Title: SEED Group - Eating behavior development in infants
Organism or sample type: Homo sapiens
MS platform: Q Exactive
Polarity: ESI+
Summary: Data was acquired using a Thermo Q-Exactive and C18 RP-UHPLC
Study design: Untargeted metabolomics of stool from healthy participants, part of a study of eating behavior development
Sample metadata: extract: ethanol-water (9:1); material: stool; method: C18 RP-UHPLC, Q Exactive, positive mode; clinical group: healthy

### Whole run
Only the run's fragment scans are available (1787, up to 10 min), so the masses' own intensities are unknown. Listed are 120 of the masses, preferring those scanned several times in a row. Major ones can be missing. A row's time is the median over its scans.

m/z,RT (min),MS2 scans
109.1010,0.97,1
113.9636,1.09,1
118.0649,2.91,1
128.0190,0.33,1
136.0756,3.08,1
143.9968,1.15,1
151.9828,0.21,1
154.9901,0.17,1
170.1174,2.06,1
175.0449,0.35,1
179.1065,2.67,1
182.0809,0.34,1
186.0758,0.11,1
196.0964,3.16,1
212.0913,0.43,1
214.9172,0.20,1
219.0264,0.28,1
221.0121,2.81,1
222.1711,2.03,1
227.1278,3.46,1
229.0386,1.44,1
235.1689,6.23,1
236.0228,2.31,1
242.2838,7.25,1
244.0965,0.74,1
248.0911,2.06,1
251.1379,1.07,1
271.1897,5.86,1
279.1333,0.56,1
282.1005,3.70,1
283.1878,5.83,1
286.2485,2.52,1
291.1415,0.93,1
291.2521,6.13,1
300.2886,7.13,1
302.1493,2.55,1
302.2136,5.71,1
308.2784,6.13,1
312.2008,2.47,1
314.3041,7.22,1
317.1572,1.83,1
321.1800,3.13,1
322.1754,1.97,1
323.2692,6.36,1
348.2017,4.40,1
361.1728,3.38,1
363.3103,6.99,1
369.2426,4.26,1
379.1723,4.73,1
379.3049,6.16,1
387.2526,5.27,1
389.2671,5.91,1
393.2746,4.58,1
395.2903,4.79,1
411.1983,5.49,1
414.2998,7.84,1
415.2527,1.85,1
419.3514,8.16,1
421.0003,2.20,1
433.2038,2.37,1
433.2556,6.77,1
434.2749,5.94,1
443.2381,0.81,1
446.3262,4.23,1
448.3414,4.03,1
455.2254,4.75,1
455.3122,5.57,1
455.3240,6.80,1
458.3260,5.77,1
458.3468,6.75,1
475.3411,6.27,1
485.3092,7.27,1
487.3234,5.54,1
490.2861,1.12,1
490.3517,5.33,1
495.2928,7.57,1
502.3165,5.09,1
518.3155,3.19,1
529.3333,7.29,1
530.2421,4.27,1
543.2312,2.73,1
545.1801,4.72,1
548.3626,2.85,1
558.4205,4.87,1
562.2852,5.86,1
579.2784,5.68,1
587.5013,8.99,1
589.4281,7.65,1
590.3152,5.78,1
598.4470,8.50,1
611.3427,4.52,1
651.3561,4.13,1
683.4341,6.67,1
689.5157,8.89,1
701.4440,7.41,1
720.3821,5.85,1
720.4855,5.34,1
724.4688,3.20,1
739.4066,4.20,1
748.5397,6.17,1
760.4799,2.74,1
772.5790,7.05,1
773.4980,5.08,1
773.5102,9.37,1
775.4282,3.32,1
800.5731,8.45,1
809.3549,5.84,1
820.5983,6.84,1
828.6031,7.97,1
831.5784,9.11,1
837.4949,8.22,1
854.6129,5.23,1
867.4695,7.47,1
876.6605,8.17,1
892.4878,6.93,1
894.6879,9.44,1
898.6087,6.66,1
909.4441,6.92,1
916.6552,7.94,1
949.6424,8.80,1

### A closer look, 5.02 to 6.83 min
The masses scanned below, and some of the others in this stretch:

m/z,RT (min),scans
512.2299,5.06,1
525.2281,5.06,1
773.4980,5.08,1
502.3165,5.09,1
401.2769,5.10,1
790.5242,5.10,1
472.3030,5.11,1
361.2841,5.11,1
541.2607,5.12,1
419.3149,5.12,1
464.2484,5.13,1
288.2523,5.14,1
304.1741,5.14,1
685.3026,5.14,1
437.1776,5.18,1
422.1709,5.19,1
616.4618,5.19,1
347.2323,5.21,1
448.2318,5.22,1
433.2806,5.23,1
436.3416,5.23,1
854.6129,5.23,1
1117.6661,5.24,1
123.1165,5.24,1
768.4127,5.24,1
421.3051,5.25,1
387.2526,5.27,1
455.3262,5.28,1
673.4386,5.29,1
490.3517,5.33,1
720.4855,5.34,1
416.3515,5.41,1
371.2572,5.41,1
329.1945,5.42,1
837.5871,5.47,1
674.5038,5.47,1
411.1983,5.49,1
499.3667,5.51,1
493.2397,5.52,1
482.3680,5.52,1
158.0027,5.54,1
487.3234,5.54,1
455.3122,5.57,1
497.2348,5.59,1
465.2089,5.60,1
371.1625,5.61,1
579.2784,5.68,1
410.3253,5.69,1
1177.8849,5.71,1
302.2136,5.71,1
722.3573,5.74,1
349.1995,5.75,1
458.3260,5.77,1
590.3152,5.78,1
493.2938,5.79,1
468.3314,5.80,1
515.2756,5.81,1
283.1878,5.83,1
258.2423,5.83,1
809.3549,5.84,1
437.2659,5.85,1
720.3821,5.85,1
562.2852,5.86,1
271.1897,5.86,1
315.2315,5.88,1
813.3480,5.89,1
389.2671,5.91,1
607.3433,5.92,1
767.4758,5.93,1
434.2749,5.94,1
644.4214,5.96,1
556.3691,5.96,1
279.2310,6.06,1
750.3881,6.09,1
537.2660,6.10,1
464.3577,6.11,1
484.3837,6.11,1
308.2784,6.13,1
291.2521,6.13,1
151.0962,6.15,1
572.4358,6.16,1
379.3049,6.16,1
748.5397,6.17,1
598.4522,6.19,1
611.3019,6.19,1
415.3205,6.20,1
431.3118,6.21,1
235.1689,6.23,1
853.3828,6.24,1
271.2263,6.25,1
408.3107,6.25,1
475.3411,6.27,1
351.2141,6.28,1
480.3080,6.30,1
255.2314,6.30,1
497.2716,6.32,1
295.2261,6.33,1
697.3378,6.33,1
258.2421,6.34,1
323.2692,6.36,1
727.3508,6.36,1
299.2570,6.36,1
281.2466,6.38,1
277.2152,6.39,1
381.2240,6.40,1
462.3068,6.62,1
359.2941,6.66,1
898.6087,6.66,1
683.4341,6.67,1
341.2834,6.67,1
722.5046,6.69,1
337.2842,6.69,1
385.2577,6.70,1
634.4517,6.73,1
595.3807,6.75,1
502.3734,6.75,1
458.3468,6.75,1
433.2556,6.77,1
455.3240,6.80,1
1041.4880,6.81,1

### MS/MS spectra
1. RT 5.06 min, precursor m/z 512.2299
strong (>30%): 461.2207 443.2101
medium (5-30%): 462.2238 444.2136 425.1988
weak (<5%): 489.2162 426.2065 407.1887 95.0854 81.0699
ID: Formula candidates: C25H38NO8S+ 0.67. If C25H38NO8S+: peaks explained: 443.2101 C22H35O7S+, 425.1988 C22H33O6S+.

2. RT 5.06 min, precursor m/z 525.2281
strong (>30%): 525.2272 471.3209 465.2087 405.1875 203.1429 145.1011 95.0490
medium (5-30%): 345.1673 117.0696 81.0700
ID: C24H38NaO11+; most likely C24H38O11 as [M+Na]+. No structure assigned. (p = 0.75).
Assigned peaks:
  525.2272 = C24H38NaO11+ (precursor)
  465.2087 = C22H34NaO9+ (loss of C2H4O2)
  405.1875 = C20H30NaO7+ (loss of C4H8O4)
  345.1673 = C18H26NaO5+ (loss of C6H12O6)
  203.1429 = C14H19O+
  145.1011 = C11H13+
  117.0696 = C9H9+
  95.0490 = C6H7O+
  81.0700 = C6H9+

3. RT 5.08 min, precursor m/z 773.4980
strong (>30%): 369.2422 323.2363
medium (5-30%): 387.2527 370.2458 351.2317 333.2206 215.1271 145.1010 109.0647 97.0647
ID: Best ion formula, uncertain: C48H69O8+. (p = 0.85).
Assigned peaks:
  387.2527 = C24H35O4+
  369.2422 = C24H33O3+
  351.2317 = C24H31O2+
  333.2206 = C24H29O+
  323.2363 = C23H31O+
  215.1271 = C11H19O4+
  145.1010 = C11H13+
  109.0647 = C7H9O+
  97.0647 = C6H9O+

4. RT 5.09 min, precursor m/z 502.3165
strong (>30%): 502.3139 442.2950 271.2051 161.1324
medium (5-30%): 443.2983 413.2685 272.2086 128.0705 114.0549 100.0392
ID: Ion formula C29H44NO6+; adduct and structure open. (p = 0.99). Likely class: Steroids and steroid derivatives.
Assigned peaks:
  502.3139 = C29H44NO6+ (precursor)
  442.2950 = C27H40NO4+ (loss of C2H4O2)
  413.2685 = C26H37O4+ (loss of C3H7NO2)
  271.2051 = C19H27O+
  161.1324 = C12H17+
  128.0705 = C6H10NO2+
  114.0549 = C5H8NO2+
  100.0392 = C4H6NO2+

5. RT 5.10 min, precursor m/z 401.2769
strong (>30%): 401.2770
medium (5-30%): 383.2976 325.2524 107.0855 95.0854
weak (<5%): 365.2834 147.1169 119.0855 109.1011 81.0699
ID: Best ion formula, uncertain: C24H37N2O3+. A better scan would help confirm this. (p = 0.84).
Assigned peaks:
  401.2770 = C24H37N2O3+ (precursor)
  325.2524 = C23H33O+ (loss of CH4N2O2)
  147.1169 = C11H15+
  119.0855 = C9H11+
  109.1011 = C8H13+
  107.0855 = C8H11+
  95.0854 = C7H11+
  81.0699 = C6H9+

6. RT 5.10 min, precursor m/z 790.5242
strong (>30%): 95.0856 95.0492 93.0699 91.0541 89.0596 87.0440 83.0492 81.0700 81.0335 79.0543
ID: Best ion formula, uncertain: C48H72NO8+. Another ion of the same compound would help confirm this. (p = 0.77).
Assigned peaks:
  95.0856 = C7H11+
  95.0492 = C6H7O+
  93.0699 = C7H9+
  91.0541 = C7H7+
  87.0440 = C4H7O2+
  83.0492 = C5H7O+
  81.0700 = C6H9+
  81.0335 = C5H5O+
  79.0543 = C6H7+

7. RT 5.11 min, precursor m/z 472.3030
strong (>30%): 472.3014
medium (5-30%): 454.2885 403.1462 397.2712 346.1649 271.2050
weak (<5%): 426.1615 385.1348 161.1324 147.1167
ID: Ion formula C26H43NNaO5+; adduct and structure open. (p = 0.93). Likely class: Steroids and steroid derivatives. Another ion of the same compound would help confirm this.
Assigned peaks:
  472.3014 = C26H43NNaO5+ (precursor)
  397.2712 = C24H38NaO3+ (loss of C2H5NO2)
  271.2050 = C19H27O+
  161.1324 = C12H17+
  147.1167 = C11H15+

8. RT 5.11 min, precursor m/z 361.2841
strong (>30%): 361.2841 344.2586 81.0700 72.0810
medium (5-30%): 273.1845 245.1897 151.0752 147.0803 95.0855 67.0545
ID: Best ion formula, uncertain: C22H37N2O2+. (p = 0.52).
Assigned peaks:
  361.2841 = C22H37N2O2+ (precursor)
  344.2586 = C22H34NO2+ (loss of NH3)
  273.1845 = C18H25O2+ (loss of C4H12N2)
  245.1897 = C17H25O+ (loss of C5H12N2O)
  151.0752 = C9H11O2+
  147.0803 = C10H11O+
  95.0855 = C7H11+
  81.0700 = C6H9+
  72.0810 = C4H10N+
  67.0545 = C5H7+

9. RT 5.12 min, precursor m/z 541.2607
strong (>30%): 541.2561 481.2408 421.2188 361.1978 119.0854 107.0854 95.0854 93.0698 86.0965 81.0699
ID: Precursor loses C2H4O2 to 481.2408, C6H12O6 to 361.1978. By mass alone: 119.0854 C9H11+, 107.0854 C8H11+, 95.0854 C7H11+, 93.0698 C7H9+, 86.0965 C5H12N+, 81.0699 C6H9+. Commonly read as 86.0965 (leucine or isoleucine immonium), though other structures fit. Formula candidates: C22H41N2O13+ 0.14.

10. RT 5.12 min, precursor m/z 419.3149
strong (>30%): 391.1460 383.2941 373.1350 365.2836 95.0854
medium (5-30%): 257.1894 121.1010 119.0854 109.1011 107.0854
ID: Precursor loses 2 H2O to 383.2941, 3 H2O to 365.2836. By mass alone: 121.1010 C9H13+, 119.0854 C9H11+, 109.1011 C8H13+, 107.0854 C8H11+, 95.0854 C7H11+.

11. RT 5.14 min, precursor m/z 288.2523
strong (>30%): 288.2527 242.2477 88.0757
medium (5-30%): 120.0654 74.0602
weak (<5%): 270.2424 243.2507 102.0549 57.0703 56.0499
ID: C16H34NO3+; most likely C16H33NO3 as [M+H]+. No structure assigned. (p = 0.96). Likely class: Carboxylic acids and derivatives.
Ranked candidates for C16H33NO3 [M+H]+:
  2-[dodecyl(2-hydroxyethyl)amino]acetic acid, CCCCCCCCCCCCN(CCO)CC(=O)O: 25%
  not listed: 75%
Assigned peaks:
  288.2527 = C16H34NO3+ (precursor)
  270.2424 = C16H32NO2+ (loss of H2O)
  242.2477 = C15H32NO+ (loss of CH2O2)
  120.0654 = C4H10NO3+ (loss of C12H24)
  102.0549 = C4H8NO2+ (loss of C12H26O)
  88.0757 = C4H10NO+
  74.0602 = C3H8NO+
  57.0703 = C4H9+
  56.0499 = C3H6N+

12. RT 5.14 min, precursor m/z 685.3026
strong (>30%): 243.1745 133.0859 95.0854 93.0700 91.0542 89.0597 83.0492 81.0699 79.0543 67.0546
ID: By mass alone: 95.0854 C7H11+, 93.0700 C7H9+, 91.0542 C7H7+, 89.0597 C4H9O2+, 83.0492 C5H7O+, 81.0699 C6H9+, 79.0543 C6H7+, 67.0546 C5H7+. Commonly read as 91.0542 (benzyl or tropylium), 89.0597 (polyethylene glycol unit), though other structures fit. Formula candidates: C28H49N2O17+ 0.28; C33H49O15+ 0.18.

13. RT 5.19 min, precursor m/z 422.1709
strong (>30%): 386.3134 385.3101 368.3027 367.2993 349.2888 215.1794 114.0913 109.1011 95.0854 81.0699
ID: C23H24N3O5+; most likely C23H23N3O5 as [M+H]+. No structure assigned. A better scan would help confirm this. (p = 0.72).
Assigned peaks:
  114.0913 = C6H12NO+
  109.1011 = C8H13+
  95.0854 = C7H11+
  81.0699 = C6H9+

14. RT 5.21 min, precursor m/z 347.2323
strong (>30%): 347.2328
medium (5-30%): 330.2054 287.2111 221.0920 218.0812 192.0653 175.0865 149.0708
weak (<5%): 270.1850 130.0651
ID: C20H31N2O3+; most likely C20H30N2O3 as [M+H]+. No structure assigned. (p = 0.90).
Assigned peaks:
  347.2328 = C20H31N2O3+ (precursor)
  330.2054 = C20H28NO3+ (loss of NH3)
  287.2111 = C18H27N2O+ (loss of C2H4O2)
  270.1850 = C18H24NO+ (loss of C2H7NO2)
  221.0920 = C11H13N2O3+ (loss of C9H18)
  218.0812 = C12H12NO3+ (loss of C8H19N)
  192.0653 = C10H10NO3+ (loss of C10H21N)
  175.0865 = C10H11N2O+ (loss of C10H20O2)
  149.0708 = C8H9N2O+ (loss of C12H22O2)
  130.0651 = C9H8N+

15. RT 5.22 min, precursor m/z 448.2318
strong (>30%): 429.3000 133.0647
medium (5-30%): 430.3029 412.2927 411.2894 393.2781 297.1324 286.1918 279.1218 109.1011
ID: C24H34NO7+; most likely C24H30O7 as [M+NH4]+. No structure assigned. (p = 0.96).
Assigned peaks:
  297.1324 = C15H21O6+ (loss of C9H13NO)
  279.1218 = C15H19O5+ (loss of C9H15NO2)
  133.0647 = C9H9O+
  109.1011 = C8H13+

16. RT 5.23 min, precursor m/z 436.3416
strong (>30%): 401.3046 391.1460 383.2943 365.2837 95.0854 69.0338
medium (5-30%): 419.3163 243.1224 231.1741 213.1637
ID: C26H46NO4+; most likely C26H42O4 as [M+NH4]+. No structure assigned. (p = 0.96).
Ranked candidates for C26H42O4 [M+NH4]+:
  CC12CC(CCCCCCC(=O)O)C3C(CCC4CC(=O)CCC43C)C1CCC2O: 7%
  CCC1C(=O)C2C3CCC(C(C)CCC(=O)O)C3(C)CCC2C2(C)CCC(O)CC12: 6%
  10-[2-(9-carboxynonyl)phenyl]decanoic acid, O=C(O)CCCCCCCCCc1ccccc1CCCCCCCCCC(=O)O: 5%
  not listed: 82%
Assigned peaks:
  419.3163 = C26H43O4+ (loss of NH3)
  401.3046 = C26H41O3+ (loss of H2O + NH3)
  383.2943 = C26H39O2+ (loss of 2 H2O + NH3)
  365.2837 = C26H37O+
  231.1741 = C16H23O+
  213.1637 = C16H21+
  95.0854 = C7H11+
  69.0338 = C4H5O+

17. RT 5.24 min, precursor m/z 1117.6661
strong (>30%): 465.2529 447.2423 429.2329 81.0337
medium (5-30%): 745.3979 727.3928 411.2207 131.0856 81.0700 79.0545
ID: By mass alone: 131.0856 C10H11+, 81.0700 C6H9+, 81.0337 C5H5O+, 79.0545 C6H7+.

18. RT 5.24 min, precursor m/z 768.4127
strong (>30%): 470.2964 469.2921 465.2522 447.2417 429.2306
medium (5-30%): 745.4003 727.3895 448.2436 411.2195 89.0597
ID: By mass alone: 89.0597 C4H9O2+.

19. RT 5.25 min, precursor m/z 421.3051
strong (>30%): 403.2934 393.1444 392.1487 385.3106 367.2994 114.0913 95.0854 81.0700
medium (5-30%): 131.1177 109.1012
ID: C24H41N2O4+; most likely C24H40N2O4 as [M+H]+. No structure assigned. A better scan would help confirm this. (p = 0.77).
Assigned peaks:
  403.2934 = C24H39N2O3+ (loss of H2O)
  131.1177 = C6H15N2O+
  114.0913 = C6H12NO+
  109.1012 = C8H13+
  95.0854 = C7H11+
  81.0700 = C6H9+

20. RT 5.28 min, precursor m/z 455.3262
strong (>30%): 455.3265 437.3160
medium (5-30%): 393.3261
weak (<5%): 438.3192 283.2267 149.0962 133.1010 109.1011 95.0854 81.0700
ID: Ion formula C28H43N2O3+; adduct and structure open. (p = 1.00).
Assigned peaks:
  455.3265 = C28H43N2O3+ (precursor)
  437.3160 = C28H41N2O2+ (loss of H2O)
  393.3261 = C27H41N2+ (loss of CH2O3)
  283.2267 = C17H31O3+ (loss of C11H12N2)
  149.0962 = C10H13O+
  109.1011 = C8H13+
  95.0854 = C7H11+
  81.0700 = C6H9+

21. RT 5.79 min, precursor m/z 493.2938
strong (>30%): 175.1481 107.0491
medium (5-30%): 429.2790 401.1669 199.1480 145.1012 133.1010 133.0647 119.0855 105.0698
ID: Best ion formula, uncertain: C31H41O5+. (p = 0.73).
Assigned peaks:
  429.2790 = C30H37O2+ (loss of CH2O2 + H2O)
  199.1480 = C15H19+
  175.1481 = C13H19+
  145.1012 = C11H13+
  133.0647 = C9H9O+
  119.0855 = C9H11+
  107.0491 = C7H7O+
  105.0698 = C8H9+

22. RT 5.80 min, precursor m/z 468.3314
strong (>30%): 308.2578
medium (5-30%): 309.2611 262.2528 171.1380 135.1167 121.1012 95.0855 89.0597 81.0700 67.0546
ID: Best ion formula, uncertain: C26H46NO6+. (p = 0.57).
Assigned peaks:
  308.2578 = C19H34NO2+ (loss of C7H12O4)
  262.2528 = C18H32N+
  171.1380 = C10H19O2+
  135.1167 = C10H15+
  121.1012 = C9H13+
  95.0855 = C7H11+
  81.0700 = C6H9+
  67.0546 = C5H7+

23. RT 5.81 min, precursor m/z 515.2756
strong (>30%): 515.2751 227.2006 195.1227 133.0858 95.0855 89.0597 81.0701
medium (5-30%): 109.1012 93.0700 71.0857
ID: By mass alone: 109.1012 C8H13+, 95.0855 C7H11+, 93.0700 C7H9+, 89.0597 C4H9O2+, 81.0701 C6H9+, 71.0857 C5H11+. Commonly read as 89.0597 (polyethylene glycol unit), though other structures fit. Formula candidates: C28H39N2O7+ 0.09.

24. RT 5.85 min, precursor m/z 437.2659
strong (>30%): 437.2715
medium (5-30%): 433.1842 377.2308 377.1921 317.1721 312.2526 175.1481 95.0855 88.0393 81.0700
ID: By mass alone: 95.0855 C7H11+, 88.0393 C3H6NO2+, 81.0700 C6H9+.

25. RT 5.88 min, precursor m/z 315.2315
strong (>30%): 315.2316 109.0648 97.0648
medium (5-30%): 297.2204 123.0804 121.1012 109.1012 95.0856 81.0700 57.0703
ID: Neutral formula C21H30O2 ([M+H]+); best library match progesterone, SMILES CC(=O)C1CCC2C3CCC4=CC(=O)CCC4(C)C3CCC12C. The isomer CC(=O)C1CCC2C3CC=C4CC(=O)CCC4(C)C3CCC12C fits about as well. (Lipids and lipid-like molecules > Steroids and steroid derivatives).
Assigned peaks:
  315.2316 = C21H31O2+ (precursor)
  297.2204 = C21H29O+ (loss of H2O)
  123.0804 = C8H11O+ (loss of C13H20O)
  121.1012 = C9H13+ (loss of C12H18O2)
  109.0648 = C7H9O+
  97.0648 = C6H9O+
  95.0856 = C7H11+
  81.0700 = C6H9+

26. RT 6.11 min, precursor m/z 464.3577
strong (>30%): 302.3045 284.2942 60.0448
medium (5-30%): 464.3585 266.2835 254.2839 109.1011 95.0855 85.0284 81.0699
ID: A weak lead: HexSPB 18:0;O2, C24H49NO7, [M+H]+. (p = 0.59).
Assigned peaks:
  464.3585 = C24H50NO7+ (precursor)
  302.3045 = C18H40NO2+ (loss of C6H10O5)
  284.2942 = C18H38NO+ (loss of C6H12O6)
  266.2835 = C18H36N+ (loss of C6H14O7)
  254.2839 = C17H36N+
  109.1011 = C8H13+
  95.0855 = C7H11+
  85.0284 = C4H5O2+
  81.0699 = C6H9+
  60.0448 = C2H6NO+

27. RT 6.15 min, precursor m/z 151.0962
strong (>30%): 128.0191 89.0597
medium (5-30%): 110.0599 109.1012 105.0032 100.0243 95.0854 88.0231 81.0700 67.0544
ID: [M+H]+ of C6H14O4; best candidate, uncertain: Triethylene glycol, OCCOCCOCCO. Some main peaks are unassigned, so the spectrum may be mixed.

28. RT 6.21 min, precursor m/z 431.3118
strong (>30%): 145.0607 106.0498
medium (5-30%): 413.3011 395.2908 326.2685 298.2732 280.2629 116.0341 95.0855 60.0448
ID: C22H43N2O6+; most likely C22H42N2O6 as [M+H]+. No structure assigned. (p = 1.00). Likely class: Carboxylic acids and derivatives.
Assigned peaks:
  413.3011 = C22H41N2O5+ (loss of H2O)
  395.2908 = C22H39N2O4+ (loss of 2 H2O)
  326.2685 = C19H36NO3+ (loss of C3H7NO3)
  298.2732 = C18H36NO2+ (loss of C4H7NO4)
  280.2629 = C18H34NO+ (loss of C4H9NO5)
  145.0607 = C5H9N2O3+
  116.0341 = C4H6NO3+
  106.0498 = C3H8NO3+
  95.0855 = C7H11+
  60.0448 = C2H6NO+

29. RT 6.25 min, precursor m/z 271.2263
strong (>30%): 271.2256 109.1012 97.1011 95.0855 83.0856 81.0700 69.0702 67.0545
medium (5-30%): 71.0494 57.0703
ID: C16H31O3+; most likely C16H30O3 as [M+H]+. No structure assigned. (p = 0.92). Likely class: Fatty Acyls.
Assigned peaks:
  271.2256 = C16H31O3+ (precursor)
  109.1012 = C8H13+ (loss of C8H18O3)
  97.1011 = C7H13+ (loss of C9H18O3)
  95.0855 = C7H11+ (loss of C9H20O3)
  83.0856 = C6H11+ (loss of C10H20O3)
  81.0700 = C6H9+ (loss of C10H22O3)
  71.0494 = C4H7O+
  69.0702 = C5H9+
  67.0545 = C5H7+
  57.0703 = C4H9+

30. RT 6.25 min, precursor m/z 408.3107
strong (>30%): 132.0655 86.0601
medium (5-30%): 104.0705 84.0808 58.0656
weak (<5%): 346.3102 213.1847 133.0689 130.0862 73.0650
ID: Ion formula C24H42NO4+; adduct and structure open. (p = 1.00).
Assigned peaks:
  132.0655 = C5H10NO3+
  104.0705 = C4H10NO2+
  86.0601 = C4H8NO+
  84.0808 = C5H10N+
  73.0650 = C4H9O+
  58.0656 = C3H8N+

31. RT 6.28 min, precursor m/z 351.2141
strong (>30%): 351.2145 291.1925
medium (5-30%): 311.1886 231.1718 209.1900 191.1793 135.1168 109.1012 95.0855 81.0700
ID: C18H32NaO5+; most likely C18H32O5 as [M+Na]+. No structure assigned. (p = 0.96).
Assigned peaks:
  351.2145 = C18H32NaO5+ (precursor)
  291.1925 = C16H28NaO3+ (loss of C2H4O2)
  231.1718 = C14H24NaO+ (loss of C4H8O4)
  209.1900 = C14H25O+ (loss of C4H7NaO4)
  191.1793 = C14H23+ (loss of C4H9NaO5)
  135.1168 = C10H15+
  109.1012 = C8H13+
  95.0855 = C7H11+
  81.0700 = C6H9+

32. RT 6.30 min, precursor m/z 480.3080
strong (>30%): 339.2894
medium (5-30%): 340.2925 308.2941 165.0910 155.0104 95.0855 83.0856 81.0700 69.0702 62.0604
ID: Level 3: LPE 18:1 | C23H46NO7P | [M+H]+.
Assigned peaks:
  339.2894 = C21H39O3+ (loss of C2H8NO4P)
  308.2941 = C20H38NO+ (loss of C3H9O6P)
  165.0910 = C10H13O2+
  155.0104 = C3H8O5P+
  95.0855 = C7H11+
  83.0856 = C6H11+
  81.0700 = C6H9+
  69.0702 = C5H9+
  62.0604 = C2H8NO+

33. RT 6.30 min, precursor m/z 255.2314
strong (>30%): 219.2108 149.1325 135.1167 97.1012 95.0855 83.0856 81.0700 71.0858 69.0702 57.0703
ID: Ion formula C16H31O2+; adduct and structure open. (p = 1.00). Likely class: Fatty Acyls.
Assigned peaks:
  219.2108 = C16H27+ (loss of 2 H2O)
  135.1167 = C10H15+
  97.1012 = C7H13+ (loss of C9H18O2)
  95.0855 = C7H11+ (loss of C9H20O2)
  83.0856 = C6H11+ (loss of C10H20O2)
  81.0700 = C6H9+ (loss of C10H22O2)
  71.0858 = C5H11+ (loss of C11H20O2)
  69.0702 = C5H9+ (loss of C11H22O2)
  57.0703 = C4H9+ (loss of C12H22O2)

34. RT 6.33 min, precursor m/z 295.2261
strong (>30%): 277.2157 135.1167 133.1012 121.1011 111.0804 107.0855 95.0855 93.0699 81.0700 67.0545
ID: Ion formula C18H31O3+; adduct and structure open. (p = 1.00).
Assigned peaks:
  277.2157 = C18H29O2+ (loss of H2O)
  135.1167 = C10H15+ (loss of C8H16O3)
  121.1011 = C9H13+ (loss of C9H18O3)
  111.0804 = C7H11O+ (loss of C11H20O2)
  107.0855 = C8H11+ (loss of C10H20O3)
  95.0855 = C7H11+
  93.0699 = C7H9+
  81.0700 = C6H9+
  67.0545 = C5H7+

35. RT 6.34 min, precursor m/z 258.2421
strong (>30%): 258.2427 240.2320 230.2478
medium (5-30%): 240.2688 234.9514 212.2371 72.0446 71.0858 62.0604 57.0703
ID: C15H32NO2+; most likely C15H31NO2 as [M+H]+. No structure assigned. (p = 0.90).
Ranked candidates for C15H31NO2 [M+H]+:
  CCCCCCCCCCCCN(C=O)CCO (in silico): 20%
  not listed: 80%
Assigned peaks:
  258.2427 = C15H32NO2+ (precursor)
  240.2320 = C15H30NO+ (loss of H2O)
  230.2478 = C14H32NO+ (loss of CO)
  212.2371 = C14H30N+ (loss of CH2O2)
  72.0446 = C3H6NO+ (loss of C12H26O)
  71.0858 = C5H11+ (loss of C10H21NO2)
  62.0604 = C2H8NO+ (loss of C13H24O)
  57.0703 = C4H9+

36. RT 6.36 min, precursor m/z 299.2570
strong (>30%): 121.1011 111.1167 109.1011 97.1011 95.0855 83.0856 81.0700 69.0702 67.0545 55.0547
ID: Ion formula C18H35O3+; adduct and structure open. (p = 1.00).
Assigned peaks:
  121.1011 = C9H13+
  111.1167 = C8H15+ (loss of C10H20O3)
  109.1011 = C8H13+ (loss of C10H22O3)
  97.1011 = C7H13+
  95.0855 = C7H11+
  83.0856 = C6H11+
  81.0700 = C6H9+
  69.0702 = C5H9+
  67.0545 = C5H7+
  55.0547 = C4H7+

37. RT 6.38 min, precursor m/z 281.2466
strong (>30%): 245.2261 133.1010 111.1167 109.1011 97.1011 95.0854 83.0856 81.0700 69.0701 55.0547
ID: Ion formula C18H33O2+; adduct and structure open. (p = 1.00). Likely class: Fatty Acyls.
Assigned peaks:
  245.2261 = C18H29+ (loss of 2 H2O)
  111.1167 = C8H15+ (loss of C10H18O2)
  109.1011 = C8H13+ (loss of C10H20O2)
  97.1011 = C7H13+ (loss of C11H20O2)
  95.0854 = C7H11+ (loss of C11H22O2)
  83.0856 = C6H11+ (loss of C12H22O2)
  81.0700 = C6H9+
  69.0701 = C5H9+
  55.0547 = C4H7+

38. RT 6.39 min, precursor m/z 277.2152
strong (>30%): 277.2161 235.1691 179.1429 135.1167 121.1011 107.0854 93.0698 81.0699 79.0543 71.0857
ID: Ion formula C18H29O2+; adduct and structure open. (p = 1.00).
Assigned peaks:
  277.2161 = C18H29O2+ (precursor)
  235.1691 = C15H23O2+ (loss of C3H6)
  179.1429 = C12H19O+ (loss of C6H10O)
  135.1167 = C10H15+ (loss of C8H14O2)
  121.1011 = C9H13+ (loss of C9H16O2)
  107.0854 = C8H11+ (loss of C10H18O2)
  93.0698 = C7H9+ (loss of C11H20O2)
  81.0699 = C6H9+ (loss of C12H20O2)
  79.0543 = C6H7+ (loss of C12H22O2)
  71.0857 = C5H11+

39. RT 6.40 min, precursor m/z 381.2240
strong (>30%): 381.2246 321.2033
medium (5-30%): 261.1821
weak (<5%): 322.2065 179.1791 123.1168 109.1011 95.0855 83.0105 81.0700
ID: C19H34NaO6+; most likely C19H34O6 as [M+Na]+. No structure assigned. (p = 0.99).
Assigned peaks:
  381.2246 = C19H34NaO6+ (precursor)
  321.2033 = C17H30NaO4+ (loss of C2H4O2)
  261.1821 = C15H26NaO2+ (loss of C4H8O4)
  109.1011 = C8H13+
  95.0855 = C7H11+

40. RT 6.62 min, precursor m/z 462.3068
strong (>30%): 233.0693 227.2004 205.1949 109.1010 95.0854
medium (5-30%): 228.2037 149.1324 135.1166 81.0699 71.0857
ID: C23H44NO8+; most likely C23H40O8 as [M+NH4]+. No structure assigned. A better scan would help confirm this. (p = 0.86).
Assigned peaks:
  227.2004 = C14H27O2+
  205.1949 = C15H25+
  149.1324 = C11H17+
  135.1166 = C10H15+
  109.1010 = C8H13+
  95.0854 = C7H11+
  81.0699 = C6H9+
  71.0857 = C5H11+

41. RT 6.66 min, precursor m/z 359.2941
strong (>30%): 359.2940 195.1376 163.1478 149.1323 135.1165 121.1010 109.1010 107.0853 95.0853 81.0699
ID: Lithocholic acid, C24H40O3, [M+H-H2O]+, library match (level 2). SMILES CC(CCC(=O)O)C1CCC2C3CCC4CC(O)CCC4(C)C3CCC12C. Class: Steroids and steroid derivatives.
Assigned peaks:
  359.2940 = C24H39O2+ (precursor)
  195.1376 = C12H19O2+ (loss of C12H20)
  163.1478 = C12H19+ (loss of C12H20O2)
  149.1323 = C11H17+
  135.1165 = C10H15+
  121.1010 = C9H13+
  109.1010 = C8H13+
  107.0853 = C8H11+
  95.0853 = C7H11+
  81.0699 = C6H9+

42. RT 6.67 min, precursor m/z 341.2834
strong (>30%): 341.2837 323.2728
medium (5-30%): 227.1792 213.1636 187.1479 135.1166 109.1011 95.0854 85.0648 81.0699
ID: Elutes with scan 41, and together they fit one molecule, C24H40O3, as [M+H-H2O]+ there and [M+H-2H2O]+ here. The ion is then C24H37O+.
Assigned peaks:
  341.2837 = C24H37O+ (precursor)
  323.2728 = C24H35+ (loss of H2O)
  227.1792 = C17H23+ (loss of C7H14O)
  213.1636 = C16H21+ (loss of C8H16O)
  187.1479 = C14H19+ (loss of C10H18O)
  135.1166 = C10H15+
  109.1011 = C8H13+
  95.0854 = C7H11+
  85.0648 = C5H9O+
  81.0699 = C6H9+

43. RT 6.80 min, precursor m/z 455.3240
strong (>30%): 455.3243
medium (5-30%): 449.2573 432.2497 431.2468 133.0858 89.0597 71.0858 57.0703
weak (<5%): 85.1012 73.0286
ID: By mass alone: 89.0597 C4H9O2+, 85.1012 C6H13+, 73.0286 C3H5O2+, 71.0858 C5H11+, 57.0703 C4H9+. Commonly read as 89.0597 (polyethylene glycol unit), though other structures fit.

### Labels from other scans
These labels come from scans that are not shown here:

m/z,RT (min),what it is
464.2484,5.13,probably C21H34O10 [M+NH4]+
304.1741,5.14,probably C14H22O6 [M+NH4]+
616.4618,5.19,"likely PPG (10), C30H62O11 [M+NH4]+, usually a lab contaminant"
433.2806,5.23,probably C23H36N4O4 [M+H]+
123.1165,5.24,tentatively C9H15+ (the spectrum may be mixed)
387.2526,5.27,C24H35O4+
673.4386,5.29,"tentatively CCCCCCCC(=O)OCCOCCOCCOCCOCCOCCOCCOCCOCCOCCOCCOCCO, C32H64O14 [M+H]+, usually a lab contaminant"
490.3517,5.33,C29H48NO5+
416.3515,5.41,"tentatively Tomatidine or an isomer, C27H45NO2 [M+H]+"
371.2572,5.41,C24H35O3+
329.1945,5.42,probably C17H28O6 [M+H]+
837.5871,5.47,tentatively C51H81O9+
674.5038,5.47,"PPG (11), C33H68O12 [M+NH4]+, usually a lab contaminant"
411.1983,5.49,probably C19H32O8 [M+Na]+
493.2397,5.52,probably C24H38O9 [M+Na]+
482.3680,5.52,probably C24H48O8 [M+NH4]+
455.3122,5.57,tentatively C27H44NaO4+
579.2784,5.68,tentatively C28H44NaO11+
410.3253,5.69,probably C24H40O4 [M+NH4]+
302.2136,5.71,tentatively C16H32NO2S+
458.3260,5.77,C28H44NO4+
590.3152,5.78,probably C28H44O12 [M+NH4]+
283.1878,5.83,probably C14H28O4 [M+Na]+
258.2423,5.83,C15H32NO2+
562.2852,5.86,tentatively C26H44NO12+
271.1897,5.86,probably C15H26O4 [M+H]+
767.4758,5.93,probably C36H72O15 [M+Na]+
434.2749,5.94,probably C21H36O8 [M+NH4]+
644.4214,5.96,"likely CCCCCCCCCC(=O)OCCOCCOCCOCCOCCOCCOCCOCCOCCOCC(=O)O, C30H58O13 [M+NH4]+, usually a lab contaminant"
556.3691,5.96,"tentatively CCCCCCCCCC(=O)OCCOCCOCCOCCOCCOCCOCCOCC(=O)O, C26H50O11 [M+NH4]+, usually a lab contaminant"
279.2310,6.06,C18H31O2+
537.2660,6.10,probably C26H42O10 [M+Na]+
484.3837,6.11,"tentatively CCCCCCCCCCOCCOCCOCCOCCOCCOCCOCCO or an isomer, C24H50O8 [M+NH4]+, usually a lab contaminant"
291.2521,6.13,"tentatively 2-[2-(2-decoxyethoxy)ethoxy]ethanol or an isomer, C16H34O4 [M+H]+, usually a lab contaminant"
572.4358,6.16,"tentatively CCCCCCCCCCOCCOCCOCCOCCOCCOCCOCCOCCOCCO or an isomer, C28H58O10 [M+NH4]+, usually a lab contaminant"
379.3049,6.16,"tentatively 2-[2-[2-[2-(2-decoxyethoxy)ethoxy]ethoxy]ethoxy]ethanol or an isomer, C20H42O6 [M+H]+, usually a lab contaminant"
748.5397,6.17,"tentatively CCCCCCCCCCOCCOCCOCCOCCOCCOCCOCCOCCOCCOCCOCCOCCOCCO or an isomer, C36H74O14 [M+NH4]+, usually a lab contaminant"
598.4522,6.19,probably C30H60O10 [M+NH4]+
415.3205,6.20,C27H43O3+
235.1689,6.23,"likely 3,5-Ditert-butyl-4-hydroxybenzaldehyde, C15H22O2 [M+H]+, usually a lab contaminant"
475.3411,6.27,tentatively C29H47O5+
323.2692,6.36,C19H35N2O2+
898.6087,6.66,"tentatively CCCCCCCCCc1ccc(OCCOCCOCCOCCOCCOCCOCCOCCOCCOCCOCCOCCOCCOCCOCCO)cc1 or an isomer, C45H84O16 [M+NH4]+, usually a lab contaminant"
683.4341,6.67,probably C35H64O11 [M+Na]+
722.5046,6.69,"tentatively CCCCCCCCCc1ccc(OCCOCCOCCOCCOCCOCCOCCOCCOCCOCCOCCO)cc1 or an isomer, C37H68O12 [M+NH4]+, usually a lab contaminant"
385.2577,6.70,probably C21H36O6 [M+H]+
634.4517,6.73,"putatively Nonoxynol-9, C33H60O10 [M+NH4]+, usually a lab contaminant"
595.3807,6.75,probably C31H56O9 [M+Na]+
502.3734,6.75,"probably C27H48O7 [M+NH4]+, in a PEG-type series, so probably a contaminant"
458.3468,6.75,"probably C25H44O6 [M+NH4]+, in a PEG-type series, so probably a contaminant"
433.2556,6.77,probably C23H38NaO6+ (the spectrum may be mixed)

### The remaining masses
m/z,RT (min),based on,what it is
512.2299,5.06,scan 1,not assigned
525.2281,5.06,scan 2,probably C24H38O11 [M+Na]+
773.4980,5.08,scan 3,tentatively C48H69O8+
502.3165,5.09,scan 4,C29H44NO6+
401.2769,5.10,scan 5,tentatively C24H37N2O3+
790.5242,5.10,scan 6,tentatively C48H72NO8+
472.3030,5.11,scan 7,probably C26H43NNaO5+
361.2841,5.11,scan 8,tentatively C22H37N2O2+
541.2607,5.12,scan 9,not assigned
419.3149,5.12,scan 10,not assigned
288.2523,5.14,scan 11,probably C16H33NO3 [M+H]+
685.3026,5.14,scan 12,not assigned
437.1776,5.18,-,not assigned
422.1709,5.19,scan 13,probably C23H23N3O5 [M+H]+
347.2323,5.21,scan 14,probably C20H30N2O3 [M+H]+
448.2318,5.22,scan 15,probably C24H30O7 [M+NH4]+
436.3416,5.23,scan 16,probably C26H42O4 [M+NH4]+
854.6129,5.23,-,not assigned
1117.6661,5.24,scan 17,not assigned
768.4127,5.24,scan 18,not assigned
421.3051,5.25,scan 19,probably C24H40N2O4 [M+H]+
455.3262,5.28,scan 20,C28H43N2O3+
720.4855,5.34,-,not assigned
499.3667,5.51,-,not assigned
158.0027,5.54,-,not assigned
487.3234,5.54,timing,probably [M+Na]+ of the molecule that gives 482.3680 (C24H48O8)
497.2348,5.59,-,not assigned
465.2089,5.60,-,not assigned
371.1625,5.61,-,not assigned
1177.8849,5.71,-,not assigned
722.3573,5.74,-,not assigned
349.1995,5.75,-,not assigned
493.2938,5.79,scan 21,tentatively C31H41O5+
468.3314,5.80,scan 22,tentatively C26H46NO6+
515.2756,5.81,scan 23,not assigned
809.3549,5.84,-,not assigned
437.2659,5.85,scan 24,not assigned
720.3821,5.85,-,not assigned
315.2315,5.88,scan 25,"putatively progesterone or an isomer, C21H30O2 [M+H]+"
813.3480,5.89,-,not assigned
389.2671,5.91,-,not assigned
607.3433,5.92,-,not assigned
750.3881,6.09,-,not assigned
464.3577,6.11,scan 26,"tentatively HexSPB 18:0;O2, C24H49NO7 [M+H]+"
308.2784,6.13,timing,"probably [M+NH4]+ of the molecule that gives 291.2521 (tentatively 2-[2-(2-decoxyethoxy)ethoxy]ethanol or an isomer), usually a lab contaminant"
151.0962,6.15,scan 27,"tentatively Triethylene glycol, C6H14O4 [M+H]+ (the spectrum may be mixed), usually a lab contaminant"
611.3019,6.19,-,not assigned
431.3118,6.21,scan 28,probably C22H42N2O6 [M+H]+
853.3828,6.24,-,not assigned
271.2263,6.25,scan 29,probably C16H30O3 [M+H]+
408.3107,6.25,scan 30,C24H42NO4+
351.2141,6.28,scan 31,probably C18H32O5 [M+Na]+
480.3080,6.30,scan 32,"LPE 18:1, C23H46NO7P [M+H]+"
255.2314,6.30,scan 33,C16H31O2+
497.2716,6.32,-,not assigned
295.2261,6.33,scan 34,C18H31O3+
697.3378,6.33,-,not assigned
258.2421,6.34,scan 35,probably C15H31NO2 [M+H]+
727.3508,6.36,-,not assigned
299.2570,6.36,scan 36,C18H35O3+
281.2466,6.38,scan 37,C18H33O2+
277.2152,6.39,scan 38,C18H29O2+
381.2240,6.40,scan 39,probably C19H34O6 [M+Na]+
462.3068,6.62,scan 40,probably C23H40O8 [M+NH4]+
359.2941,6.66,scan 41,"putatively Lithocholic acid, C24H40O3 [M+H-H2O]+"
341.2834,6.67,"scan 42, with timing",probably [M+H-2H2O]+ of the molecule that gives 359.2941 (putatively Lithocholic acid)
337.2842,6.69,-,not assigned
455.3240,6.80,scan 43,not assigned
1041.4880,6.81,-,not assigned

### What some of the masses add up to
- At 5.52 min, 2 masses probably come from one molecule, C24H48O8: 482.3680 [M+NH4]+ and 487.3234 [M+Na]+.
- At 6.13 min, 2 masses probably come from one molecule, tentatively 2-[2-(2-decoxyethoxy)ethoxy]ethanol or an isomer (C16H34O4), usually a lab contaminant: 291.2521 [M+H]+ and 308.2784 [M+NH4]+.
- At 6.66 min, 2 masses probably come from one molecule, putatively Lithocholic acid (C24H40O3): 359.2941 [M+H-H2O]+ and 341.2834 [M+H-2H2O]+.